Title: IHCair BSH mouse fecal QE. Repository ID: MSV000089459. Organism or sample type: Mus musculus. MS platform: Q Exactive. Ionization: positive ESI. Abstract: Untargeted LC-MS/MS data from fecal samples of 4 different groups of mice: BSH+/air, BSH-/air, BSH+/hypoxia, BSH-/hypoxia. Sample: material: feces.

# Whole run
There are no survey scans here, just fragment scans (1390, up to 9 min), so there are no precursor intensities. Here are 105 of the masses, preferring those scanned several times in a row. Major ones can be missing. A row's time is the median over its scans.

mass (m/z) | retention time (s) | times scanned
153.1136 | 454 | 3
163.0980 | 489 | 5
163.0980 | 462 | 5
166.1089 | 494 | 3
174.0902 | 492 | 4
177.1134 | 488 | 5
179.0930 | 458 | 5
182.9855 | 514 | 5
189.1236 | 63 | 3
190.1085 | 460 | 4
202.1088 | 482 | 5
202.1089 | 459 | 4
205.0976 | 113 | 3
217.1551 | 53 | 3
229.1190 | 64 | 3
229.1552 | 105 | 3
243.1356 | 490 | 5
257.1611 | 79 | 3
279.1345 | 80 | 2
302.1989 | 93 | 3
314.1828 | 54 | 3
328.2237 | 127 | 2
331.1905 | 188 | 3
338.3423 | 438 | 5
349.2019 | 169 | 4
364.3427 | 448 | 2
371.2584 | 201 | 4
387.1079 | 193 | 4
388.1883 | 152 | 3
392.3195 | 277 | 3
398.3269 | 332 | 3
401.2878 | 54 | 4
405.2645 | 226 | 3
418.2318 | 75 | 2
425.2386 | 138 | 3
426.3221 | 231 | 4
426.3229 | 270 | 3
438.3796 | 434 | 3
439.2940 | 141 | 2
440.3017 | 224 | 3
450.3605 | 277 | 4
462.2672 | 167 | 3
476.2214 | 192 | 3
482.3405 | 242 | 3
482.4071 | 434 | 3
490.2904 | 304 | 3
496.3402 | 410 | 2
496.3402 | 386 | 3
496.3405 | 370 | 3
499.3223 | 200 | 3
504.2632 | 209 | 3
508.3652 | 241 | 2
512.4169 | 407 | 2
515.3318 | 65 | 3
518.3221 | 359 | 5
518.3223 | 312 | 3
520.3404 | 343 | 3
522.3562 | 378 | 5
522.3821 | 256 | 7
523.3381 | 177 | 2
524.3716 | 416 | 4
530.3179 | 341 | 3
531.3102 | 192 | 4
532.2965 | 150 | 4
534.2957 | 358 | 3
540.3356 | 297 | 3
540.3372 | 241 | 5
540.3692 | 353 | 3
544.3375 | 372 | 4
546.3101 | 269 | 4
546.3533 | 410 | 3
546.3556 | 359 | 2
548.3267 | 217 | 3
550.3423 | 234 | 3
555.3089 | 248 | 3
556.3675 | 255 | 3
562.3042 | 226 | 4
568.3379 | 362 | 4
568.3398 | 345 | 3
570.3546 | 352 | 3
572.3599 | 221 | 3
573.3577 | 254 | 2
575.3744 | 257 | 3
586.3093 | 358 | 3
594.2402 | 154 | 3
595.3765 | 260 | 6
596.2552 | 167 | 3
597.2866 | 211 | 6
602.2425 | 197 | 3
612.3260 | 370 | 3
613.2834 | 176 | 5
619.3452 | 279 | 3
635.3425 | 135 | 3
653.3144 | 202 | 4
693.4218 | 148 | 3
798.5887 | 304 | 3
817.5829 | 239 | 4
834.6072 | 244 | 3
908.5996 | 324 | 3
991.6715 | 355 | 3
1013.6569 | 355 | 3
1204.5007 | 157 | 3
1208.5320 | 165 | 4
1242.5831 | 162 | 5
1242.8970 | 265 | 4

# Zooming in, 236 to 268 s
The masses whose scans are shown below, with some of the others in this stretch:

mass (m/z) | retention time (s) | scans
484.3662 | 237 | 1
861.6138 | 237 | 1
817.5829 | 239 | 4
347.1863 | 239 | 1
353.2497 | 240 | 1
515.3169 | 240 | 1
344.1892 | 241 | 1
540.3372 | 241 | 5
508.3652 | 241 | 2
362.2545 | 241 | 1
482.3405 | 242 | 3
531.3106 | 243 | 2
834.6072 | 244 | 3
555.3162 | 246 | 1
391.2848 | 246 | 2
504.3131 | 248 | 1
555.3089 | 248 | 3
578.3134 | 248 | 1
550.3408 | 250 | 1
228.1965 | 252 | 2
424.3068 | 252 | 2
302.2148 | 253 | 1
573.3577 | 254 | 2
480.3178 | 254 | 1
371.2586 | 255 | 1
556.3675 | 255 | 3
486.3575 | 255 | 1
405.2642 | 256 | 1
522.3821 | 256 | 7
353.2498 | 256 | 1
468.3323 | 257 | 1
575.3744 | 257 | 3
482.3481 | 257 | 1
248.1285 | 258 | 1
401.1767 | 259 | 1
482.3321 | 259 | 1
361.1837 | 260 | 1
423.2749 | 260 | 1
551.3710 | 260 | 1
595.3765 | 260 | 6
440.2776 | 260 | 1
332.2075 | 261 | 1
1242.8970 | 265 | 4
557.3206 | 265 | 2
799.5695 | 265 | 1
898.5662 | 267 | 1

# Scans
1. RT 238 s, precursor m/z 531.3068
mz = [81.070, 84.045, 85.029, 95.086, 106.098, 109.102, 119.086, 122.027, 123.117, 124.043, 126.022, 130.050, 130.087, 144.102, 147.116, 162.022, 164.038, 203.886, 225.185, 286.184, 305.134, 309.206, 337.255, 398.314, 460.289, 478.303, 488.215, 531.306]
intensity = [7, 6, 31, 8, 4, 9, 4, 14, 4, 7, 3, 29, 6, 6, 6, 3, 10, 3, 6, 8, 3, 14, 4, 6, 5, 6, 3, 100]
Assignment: Low-mass fragments fit 147.116 C11H15+, 144.102 C7H14NO2+, 130.087 C6H12NO2+, 130.050 C5H8NO3+, 123.117 C9H15+, 119.086 C9H11+, 109.102 C8H13+, 106.098 C3H12N3O+, 95.086 C7H11+, 85.029 C4H5O2+, 84.045 C4H6NO+, 81.070 C6H9+. No confident formula. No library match.

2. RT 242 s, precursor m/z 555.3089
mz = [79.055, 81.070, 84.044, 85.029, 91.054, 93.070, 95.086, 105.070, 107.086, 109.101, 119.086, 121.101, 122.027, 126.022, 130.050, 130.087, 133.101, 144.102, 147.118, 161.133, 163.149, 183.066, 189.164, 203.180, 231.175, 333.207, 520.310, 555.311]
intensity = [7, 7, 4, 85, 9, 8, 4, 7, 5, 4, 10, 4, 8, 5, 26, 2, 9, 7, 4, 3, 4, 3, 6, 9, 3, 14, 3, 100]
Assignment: Low-mass fragments fit 147.118 C11H15+, 144.102 C7H14NO2+, 133.101 C10H13+, 130.050 C5H8NO3+, 121.101 C9H13+, 119.086 C9H11+, 107.086 C8H11+, 105.070 C8H9+, 93.070 C7H9+, 91.054 C7H7+, 85.029 C4H5O2+, 81.070 C6H9+, 79.055 C6H7+. Candidate ion formulas, none certain: C28H47N2O7S+, score 0.09. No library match.

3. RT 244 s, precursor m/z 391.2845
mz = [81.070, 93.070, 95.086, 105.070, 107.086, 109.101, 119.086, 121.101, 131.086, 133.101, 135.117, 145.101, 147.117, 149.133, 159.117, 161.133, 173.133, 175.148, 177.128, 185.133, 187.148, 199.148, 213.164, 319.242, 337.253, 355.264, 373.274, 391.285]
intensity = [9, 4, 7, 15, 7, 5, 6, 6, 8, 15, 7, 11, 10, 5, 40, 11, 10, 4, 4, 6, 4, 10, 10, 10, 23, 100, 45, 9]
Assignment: Ion formula C24H39O4+; adduct and structure open. Likely class: Steroids and steroid derivatives.
Peak formulas, by exact mass:
81.070 C6H9+
93.070 C7H9+
95.086 C7H11+
105.070 C8H9+
107.086 C8H11+
109.101 C8H13+
119.086 C9H11+
121.101 C9H13+
131.086 C10H11+
133.101 C10H13+
135.117 C10H15+
145.101 C11H13+
147.117 C11H15+
149.133 C11H17+
159.117 C12H15+
161.133 C12H17+
173.133 C13H17+
175.148 C13H19+
185.133 C14H17+
199.148 C15H19+
213.164 C16H21+
319.242 C24H31+
337.253 C24H33O+ (3 H2O lost)
355.264 C24H35O2+ (2 H2O lost)
373.274 C24H37O3+ (H2O lost)
391.285 precursor

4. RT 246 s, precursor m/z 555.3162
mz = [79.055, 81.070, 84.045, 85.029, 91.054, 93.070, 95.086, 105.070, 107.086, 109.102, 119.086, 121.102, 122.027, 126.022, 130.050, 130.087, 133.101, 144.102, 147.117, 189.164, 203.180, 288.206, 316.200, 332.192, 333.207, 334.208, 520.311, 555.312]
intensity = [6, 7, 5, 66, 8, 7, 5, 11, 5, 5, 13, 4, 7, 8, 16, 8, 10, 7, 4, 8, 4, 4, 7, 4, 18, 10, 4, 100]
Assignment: Low-mass fragments fit 147.117 C11H15+, 144.102 C7H14NO2+, 133.101 C10H13+, 130.087 C6H12NO2+, 130.050 C5H8NO3+, 121.102 C9H13+, 119.086 C9H11+, 109.102 C8H13+, 107.086 C8H11+, 105.070 C8H9+, 95.086 C7H11+, 93.070 C7H9+, 91.054 C7H7+, 85.029 C4H5O2+, 84.045 C4H6NO+, 81.070 C6H9+, 79.055 C6H7+. No confident formula. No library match.

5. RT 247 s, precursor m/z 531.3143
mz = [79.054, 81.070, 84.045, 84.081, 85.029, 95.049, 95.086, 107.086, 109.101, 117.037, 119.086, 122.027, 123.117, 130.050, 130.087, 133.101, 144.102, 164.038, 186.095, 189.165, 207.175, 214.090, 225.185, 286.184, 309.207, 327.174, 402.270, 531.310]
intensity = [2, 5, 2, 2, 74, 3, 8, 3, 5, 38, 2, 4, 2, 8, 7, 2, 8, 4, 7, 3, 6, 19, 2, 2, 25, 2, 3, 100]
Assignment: Low-mass fragments fit 144.102 C7H14NO2+, 130.087 C6H12NO2+, 130.050 C5H8NO3+, 109.101 C8H13+, 95.086 C7H11+, 85.029 C4H5O2+, 81.070 C6H9+. No confident formula. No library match.

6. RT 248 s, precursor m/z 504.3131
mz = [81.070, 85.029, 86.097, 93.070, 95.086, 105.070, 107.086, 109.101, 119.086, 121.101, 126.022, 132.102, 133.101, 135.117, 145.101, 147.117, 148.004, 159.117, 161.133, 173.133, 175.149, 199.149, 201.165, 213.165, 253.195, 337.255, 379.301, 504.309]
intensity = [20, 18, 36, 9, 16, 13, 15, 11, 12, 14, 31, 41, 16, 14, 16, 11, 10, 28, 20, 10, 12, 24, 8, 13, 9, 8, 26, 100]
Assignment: Low-mass fragments fit 173.133 C13H17+, 161.133 C12H17+, 159.117 C12H15+, 147.117 C11H15+, 145.101 C11H13+, 135.117 C10H15+, 133.101 C10H13+, 121.101 C9H13+, 119.086 C9H11+, 109.101 C8H13+, 107.086 C8H11+, 105.070 C8H9+, 95.086 C7H11+, 93.070 C7H9+, 86.097 C5H12N+, 85.029 C4H5O2+, 81.070 C6H9+. Candidate ion formulas, none certain: C29H46NO4S+, score 0.16. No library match. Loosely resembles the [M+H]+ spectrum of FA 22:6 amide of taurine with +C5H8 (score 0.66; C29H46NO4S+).

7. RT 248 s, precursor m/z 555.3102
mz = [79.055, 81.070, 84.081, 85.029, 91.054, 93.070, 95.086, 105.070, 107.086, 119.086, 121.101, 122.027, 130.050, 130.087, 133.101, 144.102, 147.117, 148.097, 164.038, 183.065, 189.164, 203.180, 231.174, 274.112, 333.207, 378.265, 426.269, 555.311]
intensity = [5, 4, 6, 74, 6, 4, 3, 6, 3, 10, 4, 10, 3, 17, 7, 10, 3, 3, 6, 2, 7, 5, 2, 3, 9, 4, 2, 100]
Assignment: Low-mass fragments fit 144.102 C7H14NO2+, 133.101 C10H13+, 130.087 C6H12NO2+, 119.086 C9H11+, 105.070 C8H9+, 93.070 C7H9+, 91.054 C7H7+, 85.029 C4H5O2+, 84.081 C5H10N+, 81.070 C6H9+, 79.055 C6H7+. Candidate ion formulas, none certain: C28H47N2O7S+, score 0.47. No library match.

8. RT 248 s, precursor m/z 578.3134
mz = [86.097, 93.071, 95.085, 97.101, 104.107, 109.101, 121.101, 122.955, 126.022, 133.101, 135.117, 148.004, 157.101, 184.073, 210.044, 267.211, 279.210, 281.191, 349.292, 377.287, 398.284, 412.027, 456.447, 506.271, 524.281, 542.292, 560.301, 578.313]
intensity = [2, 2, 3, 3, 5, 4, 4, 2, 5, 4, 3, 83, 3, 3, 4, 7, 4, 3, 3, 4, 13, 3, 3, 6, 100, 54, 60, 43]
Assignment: C29H49NNaO7S+; most likely C29H49NO7S as [M+Na]+. No structure assigned. Likely class: Steroids and steroid derivatives.
Possible structures for C29H49NO7S [M+Na]+ (probability):
CC(=CCCC(C)C1CCC2C3C(O)CC4CC(O)CCC4(C)C3CC(O)C12C)C(=O)NCCS(=O)(=O)O (in silico): 0.10
something else: 0.90
Peak formulas, by exact mass:
104.107 C5H14NO+
109.101 C8H13+
126.022 C2H8NO3S+
560.301 C29H47NNaO6S+ (H2O lost)
578.313 precursor

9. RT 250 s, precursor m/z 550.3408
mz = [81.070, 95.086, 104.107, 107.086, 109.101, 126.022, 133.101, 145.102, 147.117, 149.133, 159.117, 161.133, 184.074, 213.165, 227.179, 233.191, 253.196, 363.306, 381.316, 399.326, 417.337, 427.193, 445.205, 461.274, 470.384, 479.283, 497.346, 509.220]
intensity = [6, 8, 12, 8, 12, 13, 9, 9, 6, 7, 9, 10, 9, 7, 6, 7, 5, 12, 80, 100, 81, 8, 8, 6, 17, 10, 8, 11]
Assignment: C27H52NO8S+; most likely C27H48O8S as [M+NH4]+. No structure assigned.

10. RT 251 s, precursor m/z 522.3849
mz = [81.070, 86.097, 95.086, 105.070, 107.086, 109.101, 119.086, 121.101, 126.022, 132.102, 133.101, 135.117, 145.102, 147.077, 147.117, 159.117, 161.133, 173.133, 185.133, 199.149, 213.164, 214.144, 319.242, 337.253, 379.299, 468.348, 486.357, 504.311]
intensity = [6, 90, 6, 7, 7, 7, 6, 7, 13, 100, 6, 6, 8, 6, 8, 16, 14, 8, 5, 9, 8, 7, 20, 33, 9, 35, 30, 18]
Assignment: Low-mass fragments fit 173.133 C13H17+, 161.133 C12H17+, 159.117 C12H15+, 147.117 C11H15+, 145.102 C11H13+, 135.117 C10H15+, 133.101 C10H13+, 132.102 C6H14NO2+, 121.101 C9H13+, 119.086 C9H11+, 109.101 C8H13+, 107.086 C8H11+, 105.070 C8H9+, 95.086 C7H11+, 86.097 C5H12N+, 81.070 C6H9+. No confident formula. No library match.

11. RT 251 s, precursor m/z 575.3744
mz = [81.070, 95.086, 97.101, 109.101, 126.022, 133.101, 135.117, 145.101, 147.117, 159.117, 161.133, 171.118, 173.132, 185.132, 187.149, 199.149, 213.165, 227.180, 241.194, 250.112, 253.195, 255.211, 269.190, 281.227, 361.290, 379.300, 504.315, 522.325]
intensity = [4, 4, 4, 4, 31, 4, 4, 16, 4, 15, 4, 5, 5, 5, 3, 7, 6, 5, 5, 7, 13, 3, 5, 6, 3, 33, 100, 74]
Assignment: [M+NH4]+ of C29H51NO7S; a weak lead is CC(CCCC(C)C1CCC2C3C(O)CC4CC(O)CCC4(C)C3CC(O)C12C)C(=O)NCCS(=O)(=O)O or something close to it. Likely class: Steroids and steroid derivatives.
Possible structures for C29H51NO7S [M+NH4]+ (probability):
CC(CCCC(C)C1CCC2C3C(O)CC4CC(O)CCC4(C)C3CC(O)C12C)C(=O)NCCS(=O)(=O)O: 0.23
CC(CCCC(C)C1CCC2C3C(O)CC4CC(O)CC(O)C4(C)C3CCC12C)C(=O)NCCS(=O)(=O)O: 0.03
something else: 0.74
Peak formulas, by exact mass:
126.022 C2H8NO3S+
133.101 C10H13+
145.101 C11H13+
147.117 C11H15+
159.117 C12H15+
161.133 C12H17+
171.118 C13H15+
173.132 C13H17+
185.132 C14H17+
199.149 C15H19+
213.165 C16H21+
227.180 C17H23+
250.112 C10H20NO4S+
253.195 C19H25+
269.190 C19H25O+
281.227 C21H29+
504.315 C29H46NO4S+
522.325 C29H48NO5S+ (2 H2O + NH3 lost)

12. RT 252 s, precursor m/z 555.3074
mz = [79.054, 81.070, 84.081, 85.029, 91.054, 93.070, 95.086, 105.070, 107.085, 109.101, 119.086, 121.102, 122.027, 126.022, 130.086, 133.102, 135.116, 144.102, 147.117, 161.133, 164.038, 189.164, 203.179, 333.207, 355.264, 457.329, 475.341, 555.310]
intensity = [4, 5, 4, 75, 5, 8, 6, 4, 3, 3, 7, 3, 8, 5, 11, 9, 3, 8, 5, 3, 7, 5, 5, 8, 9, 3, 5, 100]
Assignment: Low-mass fragments fit 147.117 C11H15+, 133.102 C10H13+, 119.086 C9H11+, 105.070 C8H9+, 95.086 C7H11+, 93.070 C7H9+, 91.054 C7H7+, 85.029 C4H5O2+, 84.081 C5H10N+, 81.070 C6H9+. No confident formula. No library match.

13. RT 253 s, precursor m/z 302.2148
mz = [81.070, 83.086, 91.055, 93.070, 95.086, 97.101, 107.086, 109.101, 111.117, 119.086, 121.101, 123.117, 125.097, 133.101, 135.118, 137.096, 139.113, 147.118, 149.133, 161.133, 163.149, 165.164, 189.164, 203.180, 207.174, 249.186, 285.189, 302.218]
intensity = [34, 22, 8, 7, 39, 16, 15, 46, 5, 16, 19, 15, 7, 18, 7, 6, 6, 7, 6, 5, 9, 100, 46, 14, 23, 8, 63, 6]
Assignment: Ion formula C16H32NO2S+; adduct and structure open.
Peak formulas, by exact mass:
81.070 C6H9+
83.086 C6H11+
91.055 C7H7+
93.070 C7H9+
95.086 C7H11+
97.101 C7H13+
107.086 C8H11+
109.101 C8H13+
111.117 C8H15+
119.086 C9H11+
121.101 C9H13+
123.117 C9H15+
125.097 C8H13O+
133.101 C10H13+
135.118 C10H15+
137.096 C9H13O+
139.113 C9H15O+
147.118 C11H15+
149.133 C11H17+
161.133 C12H17+
163.149 C12H19+
165.164 C12H21+
189.164 C14H21+
203.180 C15H23+
207.174 C14H23O+
285.189 C16H29O2S+ (NH3 lost)
302.218 precursor

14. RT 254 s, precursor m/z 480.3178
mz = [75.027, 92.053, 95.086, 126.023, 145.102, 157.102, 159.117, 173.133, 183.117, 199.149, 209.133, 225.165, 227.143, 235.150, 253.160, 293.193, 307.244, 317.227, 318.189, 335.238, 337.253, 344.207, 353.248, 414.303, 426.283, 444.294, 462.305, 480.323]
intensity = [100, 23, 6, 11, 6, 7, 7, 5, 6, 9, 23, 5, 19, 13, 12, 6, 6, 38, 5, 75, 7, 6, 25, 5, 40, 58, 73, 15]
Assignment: C27H46NO4S+; most likely C27H45NO4S as [M+H]+. No structure assigned. Likely class: Steroids and steroid derivatives.
Possible structures for C27H45NO4S [M+H]+ (probability):
CSCCNC(=O)CCC(C)C1CCC2C3C(O)CC4CC(O)CCC4(C)C3CC(=O)C12C (in silico): 0.14
something else: 0.86
Peak formulas, by exact mass:
75.027 C3H7S+
92.053 C3H10NS+
95.086 C7H11+
126.023 C2H8NO3S+
145.102 C11H13+
157.102 C12H13+
159.117 C12H15+
173.133 C13H17+
183.117 C14H15+
199.149 C15H19+
209.133 C16H17+
225.165 C17H21+
227.143 C16H19O+
235.150 C18H19+
253.160 C18H21O+
293.193 C18H29OS+
307.244 C20H35S+
317.227 C24H29+
318.189 C19H28NOS+
335.238 C24H31O+
337.253 C24H33O+
353.248 C24H33O2+
426.283 C27H40NOS+ (3 H2O lost)
444.294 C27H42NO2S+ (2 H2O lost)
462.305 C27H44NO3S+ (H2O lost)

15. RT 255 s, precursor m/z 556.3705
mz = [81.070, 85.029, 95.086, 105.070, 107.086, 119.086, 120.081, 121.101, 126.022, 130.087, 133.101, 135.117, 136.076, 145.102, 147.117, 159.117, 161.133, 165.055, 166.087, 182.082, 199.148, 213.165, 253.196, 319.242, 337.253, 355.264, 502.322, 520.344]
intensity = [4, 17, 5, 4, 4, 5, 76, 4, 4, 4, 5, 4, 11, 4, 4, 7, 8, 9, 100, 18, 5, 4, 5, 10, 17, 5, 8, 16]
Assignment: Best ion formula, uncertain: C27H50N5O7+. This spectrum alone may not be enough to confirm it.
Peak formulas, by exact mass:
81.070 C6H9+
85.029 C4H5O2+
95.086 C7H11+
105.070 C8H9+
107.086 C8H11+
119.086 C9H11+
120.081 C8H10N+
121.101 C9H13+
130.087 C6H12NO2+
133.101 C10H13+
136.076 C8H10NO+
145.102 C11H13+
147.117 C11H15+
159.117 C12H15+
161.133 C12H17+
165.055 C9H9O3+
166.087 C9H12NO2+
182.082 C9H12NO3+
199.148 C15H19+
253.196 C19H25+
319.242 C24H31+
337.253 C24H33O+
355.264 C24H35O2+
502.322 C23H44N5O7+ (C4H6 lost)

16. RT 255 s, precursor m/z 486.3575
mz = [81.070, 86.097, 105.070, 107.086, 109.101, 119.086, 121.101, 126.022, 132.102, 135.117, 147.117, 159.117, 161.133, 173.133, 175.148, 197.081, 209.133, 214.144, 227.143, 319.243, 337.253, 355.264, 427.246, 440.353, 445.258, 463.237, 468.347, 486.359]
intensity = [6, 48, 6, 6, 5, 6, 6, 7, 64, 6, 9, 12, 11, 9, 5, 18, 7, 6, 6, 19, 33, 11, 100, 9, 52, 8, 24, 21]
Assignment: Ion formula C30H48NO4+; adduct and structure open. Likely class: Steroids and steroid derivatives.
Peak formulas, by exact mass:
81.070 C6H9+
86.097 C5H12N+
105.070 C8H9+
107.086 C8H11+
109.101 C8H13+
119.086 C9H11+
121.101 C9H13+
132.102 C6H14NO2+
135.117 C10H15+
147.117 C11H15+
159.117 C12H15+
161.133 C12H17+
173.133 C13H17+
175.148 C13H19+
197.081 C10H13O4+
209.133 C16H17+
214.144 C11H20NO3+
227.143 C16H19O+
337.253 C24H33O+
355.264 C24H35O2+
440.353 C29H46NO2+ (CH2O2 lost)
468.347 C30H46NO3+ (H2O lost)
486.359 precursor

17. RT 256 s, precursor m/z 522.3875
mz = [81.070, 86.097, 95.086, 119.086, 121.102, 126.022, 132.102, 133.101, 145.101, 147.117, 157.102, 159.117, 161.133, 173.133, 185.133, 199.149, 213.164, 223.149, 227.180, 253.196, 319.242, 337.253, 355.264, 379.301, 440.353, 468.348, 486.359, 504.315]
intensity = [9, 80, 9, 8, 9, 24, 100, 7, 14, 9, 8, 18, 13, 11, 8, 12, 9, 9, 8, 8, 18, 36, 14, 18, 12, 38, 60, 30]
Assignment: Low-mass fragments fit 173.133 C13H17+, 161.133 C12H17+, 159.117 C12H15+, 157.102 C12H13+, 147.117 C11H15+, 145.101 C11H13+, 133.101 C10H13+, 132.102 C6H14NO2+, 121.102 C9H13+, 119.086 C9H11+, 95.086 C7H11+, 86.097 C5H12N+, 81.070 C6H9+. No confident formula. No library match.

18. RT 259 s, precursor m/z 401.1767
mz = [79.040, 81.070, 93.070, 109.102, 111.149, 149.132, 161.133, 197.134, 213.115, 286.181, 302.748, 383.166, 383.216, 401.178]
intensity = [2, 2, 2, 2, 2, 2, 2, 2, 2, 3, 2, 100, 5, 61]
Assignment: C21H30NaO4S+; most likely C21H30O4S as [M+Na]+. No structure assigned. Another ion of the same compound would help confirm this.
Peak formulas, by exact mass:
383.166 C21H28NaO3S+ (H2O lost)
401.178 precursor

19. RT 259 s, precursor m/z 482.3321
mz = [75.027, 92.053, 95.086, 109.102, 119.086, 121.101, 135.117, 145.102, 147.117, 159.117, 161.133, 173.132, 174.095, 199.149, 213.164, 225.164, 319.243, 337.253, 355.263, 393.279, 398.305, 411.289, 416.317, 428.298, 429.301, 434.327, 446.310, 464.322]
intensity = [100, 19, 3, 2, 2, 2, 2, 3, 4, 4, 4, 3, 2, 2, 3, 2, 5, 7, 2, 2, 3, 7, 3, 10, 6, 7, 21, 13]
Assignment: [M+H]+ of C27H47NO4S; best candidate, uncertain: CSCCNC(=O)CCC(C)C1CCC2C3C(O)C(O)C4CC(O)CCC4(C)C3CCC12C. Likely class: Steroids and steroid derivatives.
Possible structures for C27H47NO4S [M+H]+ (probability):
CSCCNC(=O)CCC(C)C1CCC2C3C(O)C(O)C4CC(O)CCC4(C)C3CCC12C: 0.57
CSCCNC(=O)CCC(C)C1CCC2C3C(O)CC4CC(O)CCC4(C)C3CC(O)C12C: 0.17
something else: 0.26
Peak formulas, by exact mass:
75.027 C3H7S+
92.053 C3H10NS+
319.243 C24H31+
337.253 C24H33O+
428.298 C27H42NOS+ (3 H2O lost)
434.327 C26H44NO4+ (CH4S lost)
446.310 C27H44NO2S+ (2 H2O lost)
464.322 C27H46NO3S+ (H2O lost)

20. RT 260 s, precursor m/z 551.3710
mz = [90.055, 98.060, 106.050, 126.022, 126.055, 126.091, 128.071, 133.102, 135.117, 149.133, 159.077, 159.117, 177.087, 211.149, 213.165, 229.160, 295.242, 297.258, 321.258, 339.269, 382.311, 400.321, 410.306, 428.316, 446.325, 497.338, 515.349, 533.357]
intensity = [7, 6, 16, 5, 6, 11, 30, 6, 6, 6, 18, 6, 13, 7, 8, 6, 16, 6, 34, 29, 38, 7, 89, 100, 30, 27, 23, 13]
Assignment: Precursor loses 2 H2O to 515.349. Candidate ion formulas, none certain: C30H51N2O7+, score 0.66. If right, neutral C30H50N2O7, [M+H]+. If C30H51N2O7+: assigned ions: 533.357 C30H49N2O6+, 515.349 C30H47N2O5+, 497.338 C30H45N2O4+, 428.316 C27H42NO3+, 410.306 C27H40NO2+, 400.321 C26H42NO2+, 382.311 C26H40NO+, 339.269 C24H35O+, 297.258 C22H33+, 295.242 C22H31+, 229.160 C16H21O+, 213.165 C16H21+, 211.149 C16H19+, 177.087 C6H13N2O4+, 159.117 C12H15+, 159.077 C6H11N2O3+, 149.133 C11H17+, 135.117 C10H15+, 133.102 C10H13+, 128.071 C6H10NO2+, 126.091 C7H12NO+, 126.055 C6H8NO2+, 106.050 C3H8NO3+, 98.060 C5H8NO+, 90.055 C3H8NO2+. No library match.

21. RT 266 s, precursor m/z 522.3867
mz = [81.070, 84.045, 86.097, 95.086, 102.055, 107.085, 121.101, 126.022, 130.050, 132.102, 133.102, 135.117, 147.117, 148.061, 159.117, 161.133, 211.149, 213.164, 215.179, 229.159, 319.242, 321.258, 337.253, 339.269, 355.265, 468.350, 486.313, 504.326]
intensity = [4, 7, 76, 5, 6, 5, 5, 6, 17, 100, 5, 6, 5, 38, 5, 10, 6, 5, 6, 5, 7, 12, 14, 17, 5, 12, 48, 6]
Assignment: Low-mass fragments fit 161.133 C12H17+, 159.117 C12H15+, 135.117 C10H15+, 132.102 C6H14NO2+, 130.050 C5H8NO3+, 121.101 C9H13+, 102.055 C4H8NO2+, 86.097 C5H12N+, 84.045 C4H6NO+. No confident formula. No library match.

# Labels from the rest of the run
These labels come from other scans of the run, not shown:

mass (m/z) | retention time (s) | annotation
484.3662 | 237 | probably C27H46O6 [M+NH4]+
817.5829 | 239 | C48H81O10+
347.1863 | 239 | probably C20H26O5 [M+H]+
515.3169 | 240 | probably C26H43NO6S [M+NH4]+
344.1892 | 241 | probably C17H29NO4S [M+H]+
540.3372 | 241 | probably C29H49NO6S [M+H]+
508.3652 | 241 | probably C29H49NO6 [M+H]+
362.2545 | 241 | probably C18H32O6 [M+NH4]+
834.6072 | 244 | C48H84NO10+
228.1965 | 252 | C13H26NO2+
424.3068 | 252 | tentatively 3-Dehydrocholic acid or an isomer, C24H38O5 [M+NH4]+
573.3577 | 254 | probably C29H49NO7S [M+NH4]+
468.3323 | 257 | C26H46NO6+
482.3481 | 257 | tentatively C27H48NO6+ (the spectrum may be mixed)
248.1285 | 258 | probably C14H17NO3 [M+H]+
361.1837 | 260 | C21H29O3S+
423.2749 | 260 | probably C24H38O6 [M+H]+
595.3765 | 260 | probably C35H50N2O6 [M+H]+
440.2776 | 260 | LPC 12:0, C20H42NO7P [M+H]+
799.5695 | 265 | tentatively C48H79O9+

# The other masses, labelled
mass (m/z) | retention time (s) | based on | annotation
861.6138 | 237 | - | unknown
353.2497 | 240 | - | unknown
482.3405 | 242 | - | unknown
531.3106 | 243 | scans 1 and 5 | unknown
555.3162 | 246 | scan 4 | unknown
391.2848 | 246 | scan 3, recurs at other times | C24H39O4+ (perhaps background, or a peak's tail)
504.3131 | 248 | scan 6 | unknown
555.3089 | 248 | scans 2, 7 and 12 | unknown
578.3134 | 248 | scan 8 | probably C29H49NO7S [M+Na]+
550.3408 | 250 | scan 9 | probably C27H48O8S [M+NH4]+
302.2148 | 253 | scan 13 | C16H32NO2S+
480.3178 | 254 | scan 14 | probably C27H45NO4S [M+H]+
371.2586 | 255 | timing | probably [M+H-2H2O]+ of the molecule that gives 424.3068 (tentatively 3-Dehydrocholic acid or an isomer)
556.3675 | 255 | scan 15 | tentatively C27H50N5O7+
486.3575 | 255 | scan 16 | C30H48NO4+
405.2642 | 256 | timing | probably [M+H-H2O]+ of the molecule that gives 423.2749 (C24H38O6)
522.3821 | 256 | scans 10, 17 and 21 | unknown
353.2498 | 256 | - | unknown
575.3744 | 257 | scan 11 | tentatively CC(CCCC(C)C1CCC2C3C(O)CC4CC(O)CCC4(C)C3CC(O)C12C)C(=O)NCCS(=O)(=O)O or an isomer, C29H51NO7S [M+NH4]+
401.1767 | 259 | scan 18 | probably C21H30O4S [M+Na]+
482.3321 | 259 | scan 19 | tentatively CSCCNC(=O)CCC(C)C1CCC2C3C(O)C(O)C4CC(O)CCC4(C)C3CCC12C, C27H47NO4S [M+H]+
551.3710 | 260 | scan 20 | unknown
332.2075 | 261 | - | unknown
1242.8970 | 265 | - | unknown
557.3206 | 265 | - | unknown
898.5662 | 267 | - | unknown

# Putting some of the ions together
- At 252 s, 2 masses probably come from one molecule, tentatively 3-Dehydrocholic acid or an isomer (C24H38O5): 424.3068 [M+NH4]+ and 371.2586 [M+H-2H2O]+.
- At 260 s, 2 masses probably come from one molecule, C24H38O6: 423.2749 [M+H]+ and 405.2642 [M+H-H2O]+.